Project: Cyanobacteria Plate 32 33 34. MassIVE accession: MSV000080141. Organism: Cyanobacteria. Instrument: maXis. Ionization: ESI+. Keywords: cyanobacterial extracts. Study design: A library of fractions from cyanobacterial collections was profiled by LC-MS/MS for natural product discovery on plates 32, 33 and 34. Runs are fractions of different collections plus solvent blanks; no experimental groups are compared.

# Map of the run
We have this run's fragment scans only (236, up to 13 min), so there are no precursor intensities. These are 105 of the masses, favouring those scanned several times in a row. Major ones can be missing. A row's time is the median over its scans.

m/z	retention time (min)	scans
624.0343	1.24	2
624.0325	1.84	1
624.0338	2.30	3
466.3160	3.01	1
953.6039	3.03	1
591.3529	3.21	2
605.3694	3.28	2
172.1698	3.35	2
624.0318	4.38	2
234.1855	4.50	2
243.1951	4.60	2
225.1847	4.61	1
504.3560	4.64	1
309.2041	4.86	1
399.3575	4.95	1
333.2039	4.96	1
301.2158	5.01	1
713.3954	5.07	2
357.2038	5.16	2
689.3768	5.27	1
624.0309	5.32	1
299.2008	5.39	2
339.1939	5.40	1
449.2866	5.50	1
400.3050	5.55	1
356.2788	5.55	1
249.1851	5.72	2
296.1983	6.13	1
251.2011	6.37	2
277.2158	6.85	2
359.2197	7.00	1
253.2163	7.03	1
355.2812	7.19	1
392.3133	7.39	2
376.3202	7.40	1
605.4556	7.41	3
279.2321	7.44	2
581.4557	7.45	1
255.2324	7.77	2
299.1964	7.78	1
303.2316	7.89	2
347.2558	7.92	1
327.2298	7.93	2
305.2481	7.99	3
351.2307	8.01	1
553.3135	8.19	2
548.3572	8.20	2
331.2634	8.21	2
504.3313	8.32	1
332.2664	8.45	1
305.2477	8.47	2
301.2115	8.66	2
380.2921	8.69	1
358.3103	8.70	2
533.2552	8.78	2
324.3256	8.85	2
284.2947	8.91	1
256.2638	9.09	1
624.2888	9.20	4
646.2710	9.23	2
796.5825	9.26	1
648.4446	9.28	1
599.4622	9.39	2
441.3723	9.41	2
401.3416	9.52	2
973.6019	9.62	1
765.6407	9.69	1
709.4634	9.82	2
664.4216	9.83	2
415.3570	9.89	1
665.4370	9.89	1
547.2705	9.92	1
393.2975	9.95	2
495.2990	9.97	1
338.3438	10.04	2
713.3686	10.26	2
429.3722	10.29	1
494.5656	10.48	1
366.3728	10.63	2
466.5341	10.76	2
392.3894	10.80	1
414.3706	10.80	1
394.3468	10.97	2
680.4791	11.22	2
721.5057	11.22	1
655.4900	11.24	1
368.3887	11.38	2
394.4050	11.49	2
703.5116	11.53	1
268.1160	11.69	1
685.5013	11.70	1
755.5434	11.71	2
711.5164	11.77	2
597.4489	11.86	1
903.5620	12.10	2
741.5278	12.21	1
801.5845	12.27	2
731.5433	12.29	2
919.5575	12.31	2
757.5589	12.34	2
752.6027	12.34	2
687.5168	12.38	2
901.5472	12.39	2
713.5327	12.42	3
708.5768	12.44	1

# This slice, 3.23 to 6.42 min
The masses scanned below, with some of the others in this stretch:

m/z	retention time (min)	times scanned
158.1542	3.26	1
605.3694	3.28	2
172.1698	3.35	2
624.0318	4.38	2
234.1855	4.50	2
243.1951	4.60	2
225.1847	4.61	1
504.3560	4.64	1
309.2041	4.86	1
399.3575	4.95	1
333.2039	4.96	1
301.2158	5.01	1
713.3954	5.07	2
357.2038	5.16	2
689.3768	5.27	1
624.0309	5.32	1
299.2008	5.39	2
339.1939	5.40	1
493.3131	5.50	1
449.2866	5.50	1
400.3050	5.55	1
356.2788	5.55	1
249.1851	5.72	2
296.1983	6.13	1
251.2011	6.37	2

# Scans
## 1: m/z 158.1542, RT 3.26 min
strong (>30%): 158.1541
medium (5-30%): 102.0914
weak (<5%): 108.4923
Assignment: Ion C9H20NO+, likely [M+H]+ of C9H19NO; structure open. A better scan would help confirm this.
Ranked candidates for C9H19NO [M+H]+:
N-(2-methylpropyl)pentanamide, CCCCC(=O)NCC(C)C 5%
N,N-dibutylformamide, CCCCN(C=O)CCCC 3%
3-methyl-N-(2-methylpropyl)butanamide, CC(C)CNC(=O)CC(C)C 3%
other 89%
Fragment ions:
158.1541 = precursor
102.0914 = C5H12NO+ (loss of C4H8)

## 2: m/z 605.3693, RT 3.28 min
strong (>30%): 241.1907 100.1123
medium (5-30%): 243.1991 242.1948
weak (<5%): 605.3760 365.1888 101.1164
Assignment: [M+H]+ of C35H48N4O5; probably Belamide A, COC1=CC(=O)N(C(=O)C(Cc2ccccc2)N(C)C(=O)C(C(C)C)N(C)C(=O)C(C(C)C)N(C)C)C1Cc1ccccc1 or a near isomer.
Fragment ions:
605.3760 = precursor
241.1907 = C13H25N2O2+
100.1123 = C6H14N+

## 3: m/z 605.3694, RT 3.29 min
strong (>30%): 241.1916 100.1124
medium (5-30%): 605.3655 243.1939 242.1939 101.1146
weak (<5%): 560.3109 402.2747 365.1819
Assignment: [M+H]+ of C35H48N4O5; probably Belamide A, COC1=CC(=O)N(C(=O)C(Cc2ccccc2)N(C)C(=O)C(C(C)C)N(C)C(=O)C(C(C)C)N(C)C)C1Cc1ccccc1 or a near isomer.
Fragment ions:
605.3655 = precursor
560.3109 = C33H42N3O5+ (loss of C2H7N)
241.1916 = C13H25N2O2+
100.1124 = C6H14N+

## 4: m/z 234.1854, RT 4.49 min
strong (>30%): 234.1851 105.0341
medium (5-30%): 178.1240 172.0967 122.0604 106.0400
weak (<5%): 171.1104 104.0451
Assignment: Ion C15H24NO+, likely [M+H]+ of C15H23NO; structure open. Likely class: Benzene and substituted derivatives. A better scan would help confirm this.
Ranked candidates for C15H23NO [M+H]+:
N,N-dibutylbenzamide, CCCCN(CCCC)C(=O)c1ccccc1 20%
other 80%
Fragment ions:
234.1851 = precursor
122.0604 = C7H8NO+
105.0341 = C7H5O+

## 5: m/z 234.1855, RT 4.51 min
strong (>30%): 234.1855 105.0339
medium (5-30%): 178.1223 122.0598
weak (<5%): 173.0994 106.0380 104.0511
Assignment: [M+H]+ of C15H23NO; best candidate, uncertain: N,N-dibutylbenzamide, CCCCN(CCCC)C(=O)c1ccccc1.
Ranked candidates for C15H23NO [M+H]+:
N,N-dibutylbenzamide, CCCCN(CCCC)C(=O)c1ccccc1 51%
other 49%
Fragment ions:
234.1855 = precursor
178.1223 = C11H16NO+ (loss of C4H8)
122.0598 = C7H8NO+
105.0339 = C7H5O+

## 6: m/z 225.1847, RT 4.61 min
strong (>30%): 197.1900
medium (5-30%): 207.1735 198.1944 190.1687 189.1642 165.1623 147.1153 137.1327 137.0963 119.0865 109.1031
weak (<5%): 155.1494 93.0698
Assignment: Composition C14H25O2+; not identified further.
Fragment ions:
207.1735 = C14H23O+ (loss of H2O)
197.1900 = C13H25O+ (loss of CO)
189.1642 = C14H21+ (loss of 2 H2O)
137.1327 = C10H17+ (loss of C4H8O2)
137.0963 = C9H13O+ (loss of C5H12O)
119.0865 = C9H11+
93.0698 = C7H9+

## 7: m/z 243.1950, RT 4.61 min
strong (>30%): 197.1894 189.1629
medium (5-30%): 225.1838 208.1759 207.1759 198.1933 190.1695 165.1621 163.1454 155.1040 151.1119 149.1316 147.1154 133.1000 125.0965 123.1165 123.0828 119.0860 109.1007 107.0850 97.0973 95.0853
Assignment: Ion C14H27O3+, likely [M+H]+ of C14H26O3; structure open.
Ranked candidates for C14H26O3 [M+H]+:
5-oxotetradecanoic acid, CCCCCCCCCC(=O)CCCC(=O)O 28%
6-Ketomyristic acid, CCCCCCCCC(=O)CCCCC(=O)O 3%
other 69%
Fragment ions:
225.1838 = C14H25O2+ (loss of H2O)
197.1894 = C13H25O+ (loss of CH2O2)
189.1629 = C14H21+ (loss of 3 H2O)
149.1316 = C11H17+
133.1000 = C10H13+
125.0965 = C8H13O+
123.1165 = C9H15+
119.0860 = C9H11+
109.1007 = C8H13+
107.0850 = C8H11+
95.0853 = C7H11+

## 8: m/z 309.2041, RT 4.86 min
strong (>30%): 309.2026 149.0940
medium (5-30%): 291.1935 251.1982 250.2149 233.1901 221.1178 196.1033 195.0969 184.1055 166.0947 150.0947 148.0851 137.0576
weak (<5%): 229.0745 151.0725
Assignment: Candidate ion formulas, none certain: C16H30NaO4+, score 0.10. Mass differences fit H2O to 291.1935.

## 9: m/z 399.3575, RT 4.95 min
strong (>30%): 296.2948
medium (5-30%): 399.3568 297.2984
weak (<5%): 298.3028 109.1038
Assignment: [M+H]+ of C23H46N2O3; probably pendecamaine, CCCCCCCCCCCCCCCC(=O)NCCC[N+](C)(C)CC(=O)[O-] or a near isomer.
Fragment ions:
399.3568 = precursor
296.2948 = C19H38NO+

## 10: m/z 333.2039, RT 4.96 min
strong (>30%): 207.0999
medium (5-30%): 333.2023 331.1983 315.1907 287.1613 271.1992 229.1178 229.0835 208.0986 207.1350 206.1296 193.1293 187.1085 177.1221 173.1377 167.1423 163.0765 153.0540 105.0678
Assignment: Candidate ion formulas, none certain: C18H30NaO4+, score 0.30. Mass differences fit C2H6O to 287.1613.

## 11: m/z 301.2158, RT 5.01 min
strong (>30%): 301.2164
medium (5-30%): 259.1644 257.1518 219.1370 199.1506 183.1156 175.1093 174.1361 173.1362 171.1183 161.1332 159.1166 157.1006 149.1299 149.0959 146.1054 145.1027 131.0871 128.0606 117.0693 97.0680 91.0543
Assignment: Composition C20H29O2+; not identified further.

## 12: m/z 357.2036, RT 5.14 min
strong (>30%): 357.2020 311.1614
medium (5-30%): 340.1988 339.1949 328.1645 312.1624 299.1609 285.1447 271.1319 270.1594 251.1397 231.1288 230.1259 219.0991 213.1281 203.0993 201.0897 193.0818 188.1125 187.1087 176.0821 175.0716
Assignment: Candidate ion formulas, none certain: C20H30NaO4+, score 0.14. Mass differences fit C2H6O to 311.1614.

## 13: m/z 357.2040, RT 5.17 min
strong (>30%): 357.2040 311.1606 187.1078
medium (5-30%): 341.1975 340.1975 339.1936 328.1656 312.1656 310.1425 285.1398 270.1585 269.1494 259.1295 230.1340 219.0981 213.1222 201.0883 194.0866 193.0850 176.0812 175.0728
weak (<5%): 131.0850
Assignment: Ion formula probably C20H30NaO4+. A better scan would help confirm this.
Ranked candidates for C20H30O4 [M+Na]+:
Prostaglandin J2, CCCCCC(O)C=CC1C(=O)C=CC1CC=CCCCC(=O)O 24%
other 76%
Fragment ions:
357.2040 = precursor
339.1936 = C20H28NaO3+ (loss of H2O)
328.1656 = C18H25NaO4+•
311.1606 = C18H24NaO3+ (loss of C2H6O)
270.1585 = C16H23NaO2+•
269.1494 = C16H22NaO2+ (loss of C4H8O2)
259.1295 = C14H20NaO3+ (loss of C6H10O)
219.0981 = C11H16NaO3+
201.0883 = C11H14NaO2+
193.0850 = C11H13O3+
175.0728 = C9H12NaO2+
131.0850 = C10H11+

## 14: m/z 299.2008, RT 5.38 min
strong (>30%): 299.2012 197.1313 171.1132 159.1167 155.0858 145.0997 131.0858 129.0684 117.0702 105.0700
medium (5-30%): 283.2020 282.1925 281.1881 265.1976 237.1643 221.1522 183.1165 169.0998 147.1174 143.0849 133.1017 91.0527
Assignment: Composition C20H27O2+; not identified further.
Fragment ions:
299.2012 = precursor
281.1881 = C20H25O+ (loss of H2O)
237.1643 = C18H21+ (loss of C2H6O2)
221.1522 = C14H21O2+ (loss of C6H6)
197.1313 = C15H17+
183.1165 = C14H15+
159.1167 = C12H15+
155.0858 = C12H11+
147.1174 = C11H15+
143.0849 = C11H11+
133.1017 = C10H13+
131.0858 = C10H11+
117.0702 = C9H9+
105.0700 = C8H9+

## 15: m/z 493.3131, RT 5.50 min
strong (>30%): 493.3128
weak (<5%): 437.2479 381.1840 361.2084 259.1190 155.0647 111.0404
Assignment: Ion formula probably C26H46NaO7+. A better scan would help confirm this.

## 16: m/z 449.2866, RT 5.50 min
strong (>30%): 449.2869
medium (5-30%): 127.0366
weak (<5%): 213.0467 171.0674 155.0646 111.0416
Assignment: Tentatively CC(C)(C)CC(C)(C)c1ccc(OCCOCCOCCOCCOCCO)cc1 or a related isomer (C24H42O6, [M+Na]+). A better scan would help confirm this.
Ranked candidates for C24H42O6 [M+Na]+:
CC(C)(C)CC(C)(C)c1ccc(OCCOCCOCCOCCOCCO)cc1 38%
other 62%
Fragment ions:
449.2869 = precursor
127.0366 = C4H8NaO3+
111.0416 = C4H8NaO2+

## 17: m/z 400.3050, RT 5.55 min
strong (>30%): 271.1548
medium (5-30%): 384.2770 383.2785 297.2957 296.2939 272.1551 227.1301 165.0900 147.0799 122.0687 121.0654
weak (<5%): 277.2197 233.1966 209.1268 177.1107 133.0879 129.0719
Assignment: [M+NH4]+ of C22H38O5; best candidate, uncertain: Triton X-45(n=4), CC(C)(C)CC(C)(C)c1ccc(OCCOCCOCCOCCO)cc1. Likely class: Benzene and substituted derivatives.
Ranked candidates for C22H38O5 [M+NH4]+:
Triton X-45(n=4), CC(C)(C)CC(C)(C)c1ccc(OCCOCCOCCOCCO)cc1 65%
CCCCCC(C)(C)c1ccc(OCCOCCOCCOCCO)cc1 3%
other 32%
Fragment ions:
383.2785 = C22H39O5+ (loss of NH3)
296.2939 = C19H38NO+
271.1548 = C14H23O5+
165.0900 = C10H13O2+
147.0799 = C10H11O+
121.0654 = C8H9O+

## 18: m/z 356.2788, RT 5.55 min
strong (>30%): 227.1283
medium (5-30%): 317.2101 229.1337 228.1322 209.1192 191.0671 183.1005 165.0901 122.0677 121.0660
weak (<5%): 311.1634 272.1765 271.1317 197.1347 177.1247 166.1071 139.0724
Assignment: [M+NH4]+ of C20H34O4, probably CC(C)(C)CC(C)(C)c1ccc(OCCOCCOCCO)cc1. Likely class: Benzene and substituted derivatives. A better scan would help confirm this.
Ranked candidates for C20H34O4 [M+NH4]+:
CC(C)(C)CC(C)(C)c1ccc(OCCOCCOCCO)cc1 71%
other 29%
Fragment ions:
227.1283 = C12H19O4+ (*c1ccc(OCCOCCOCCO)cc1)
183.1005 = C10H15O3+
165.0901 = C10H13O2+

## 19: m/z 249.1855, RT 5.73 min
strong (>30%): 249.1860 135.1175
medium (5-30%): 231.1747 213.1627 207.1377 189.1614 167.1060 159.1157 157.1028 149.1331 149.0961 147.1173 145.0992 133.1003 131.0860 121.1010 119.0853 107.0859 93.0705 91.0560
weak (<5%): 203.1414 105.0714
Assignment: Composition C16H25O2+; not identified further. Likely class: Fatty Acyls.
Fragment ions:
249.1860 = precursor
231.1747 = C16H23O+ (loss of H2O)
213.1627 = C16H21+ (loss of 2 H2O)
207.1377 = C13H19O2+ (loss of C3H6)
167.1060 = C10H15O2+ (loss of C6H10)
159.1157 = C12H15+ (loss of C4H10O2)
149.1331 = C11H17+
149.0961 = C10H13O+
147.1173 = C11H15+
135.1175 = C10H15+
133.1003 = C10H13+
131.0860 = C10H11+
121.1010 = C9H13+
119.0853 = C9H11+
107.0859 = C8H11+
93.0705 = C7H9+

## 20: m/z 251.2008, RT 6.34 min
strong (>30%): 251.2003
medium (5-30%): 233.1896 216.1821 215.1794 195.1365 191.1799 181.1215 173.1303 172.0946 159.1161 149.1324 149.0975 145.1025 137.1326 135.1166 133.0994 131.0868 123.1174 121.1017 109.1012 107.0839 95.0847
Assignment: A weak lead: FA 16:3, C16H26O2, [M+H]+.
Fragment ions:
251.2003 = precursor
233.1896 = C16H25O+ (loss of H2O)
215.1794 = C16H23+ (loss of 2 H2O)
191.1799 = C14H23+ (loss of C2H4O2)
181.1215 = C11H17O2+ (loss of C5H10)
149.1324 = C11H17+
137.1326 = C10H17+
135.1166 = C10H15+
123.1174 = C9H15+
121.1017 = C9H13+
109.1012 = C8H13+
95.0847 = C7H11+

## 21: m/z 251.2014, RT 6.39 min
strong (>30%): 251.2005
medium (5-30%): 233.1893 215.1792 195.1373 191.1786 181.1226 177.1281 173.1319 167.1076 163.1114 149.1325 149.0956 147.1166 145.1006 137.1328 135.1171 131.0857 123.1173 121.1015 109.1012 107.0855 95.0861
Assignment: Ion C16H27O2+, likely [M+H]+ of C16H26O2; structure open.
Fragment ions:
251.2005 = precursor
233.1893 = C16H25O+ (loss of H2O)
215.1792 = C16H23+ (loss of 2 H2O)
195.1373 = C12H19O2+ (loss of C4H8)
191.1786 = C14H23+ (loss of C2H4O2)
181.1226 = C11H17O2+ (loss of C5H10)
177.1281 = C12H17O+ (loss of C4H10O)
173.1319 = C13H17+
167.1076 = C10H15O2+ (loss of C6H12)
163.1114 = C11H15O+ (loss of C5H12O)
149.1325 = C11H17+
149.0956 = C10H13O+
147.1166 = C11H15+
137.1328 = C10H17+
135.1171 = C10H15+
131.0857 = C10H11+
123.1173 = C9H15+
121.1015 = C9H13+
109.1012 = C8H13+
107.0855 = C8H11+
95.0861 = C7H11+

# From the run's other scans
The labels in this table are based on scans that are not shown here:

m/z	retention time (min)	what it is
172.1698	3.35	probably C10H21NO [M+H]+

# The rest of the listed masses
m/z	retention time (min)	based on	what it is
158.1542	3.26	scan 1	probably C9H19NO [M+H]+
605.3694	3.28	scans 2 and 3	likely Belamide A or an isomer, C35H48N4O5 [M+H]+
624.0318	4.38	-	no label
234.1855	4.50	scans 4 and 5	tentatively N,N-dibutylbenzamide, C15H23NO [M+H]+, usually a lab contaminant
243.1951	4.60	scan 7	probably C14H26O3 [M+H]+
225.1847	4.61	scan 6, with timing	probably [M+H-H2O]+ of the molecule that gives 243.1951 (C14H26O3)
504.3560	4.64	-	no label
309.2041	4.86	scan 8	no label
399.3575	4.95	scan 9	likely pendecamaine or an isomer, C23H46N2O3 [M+H]+, usually a lab contaminant
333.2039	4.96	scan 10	no label
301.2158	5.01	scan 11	probably C20H29O2+
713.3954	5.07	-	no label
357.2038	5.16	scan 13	tentatively C20H30NaO4+
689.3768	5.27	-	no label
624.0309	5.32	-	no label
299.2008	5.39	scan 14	C20H27O2+
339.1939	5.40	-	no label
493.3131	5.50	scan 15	tentatively C26H46NaO7+
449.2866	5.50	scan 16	tentatively CC(C)(C)CC(C)(C)c1ccc(OCCOCCOCCOCCOCCO)cc1 or an isomer, C24H42O6 [M+Na]+, usually a lab contaminant
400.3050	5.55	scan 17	tentatively Triton X-45(n=4), C22H38O5 [M+NH4]+, usually a lab contaminant
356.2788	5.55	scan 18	likely CC(C)(C)CC(C)(C)c1ccc(OCCOCCOCCO)cc1, C20H34O4 [M+NH4]+, usually a lab contaminant
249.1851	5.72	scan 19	C16H25O2+
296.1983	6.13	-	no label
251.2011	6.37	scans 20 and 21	tentatively FA 16:3, C16H26O2 [M+H]+

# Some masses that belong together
- At 4.60 min, 2 masses probably come from one molecule, C14H26O3: 243.1951 [M+H]+ and 225.1847 [M+H-H2O]+.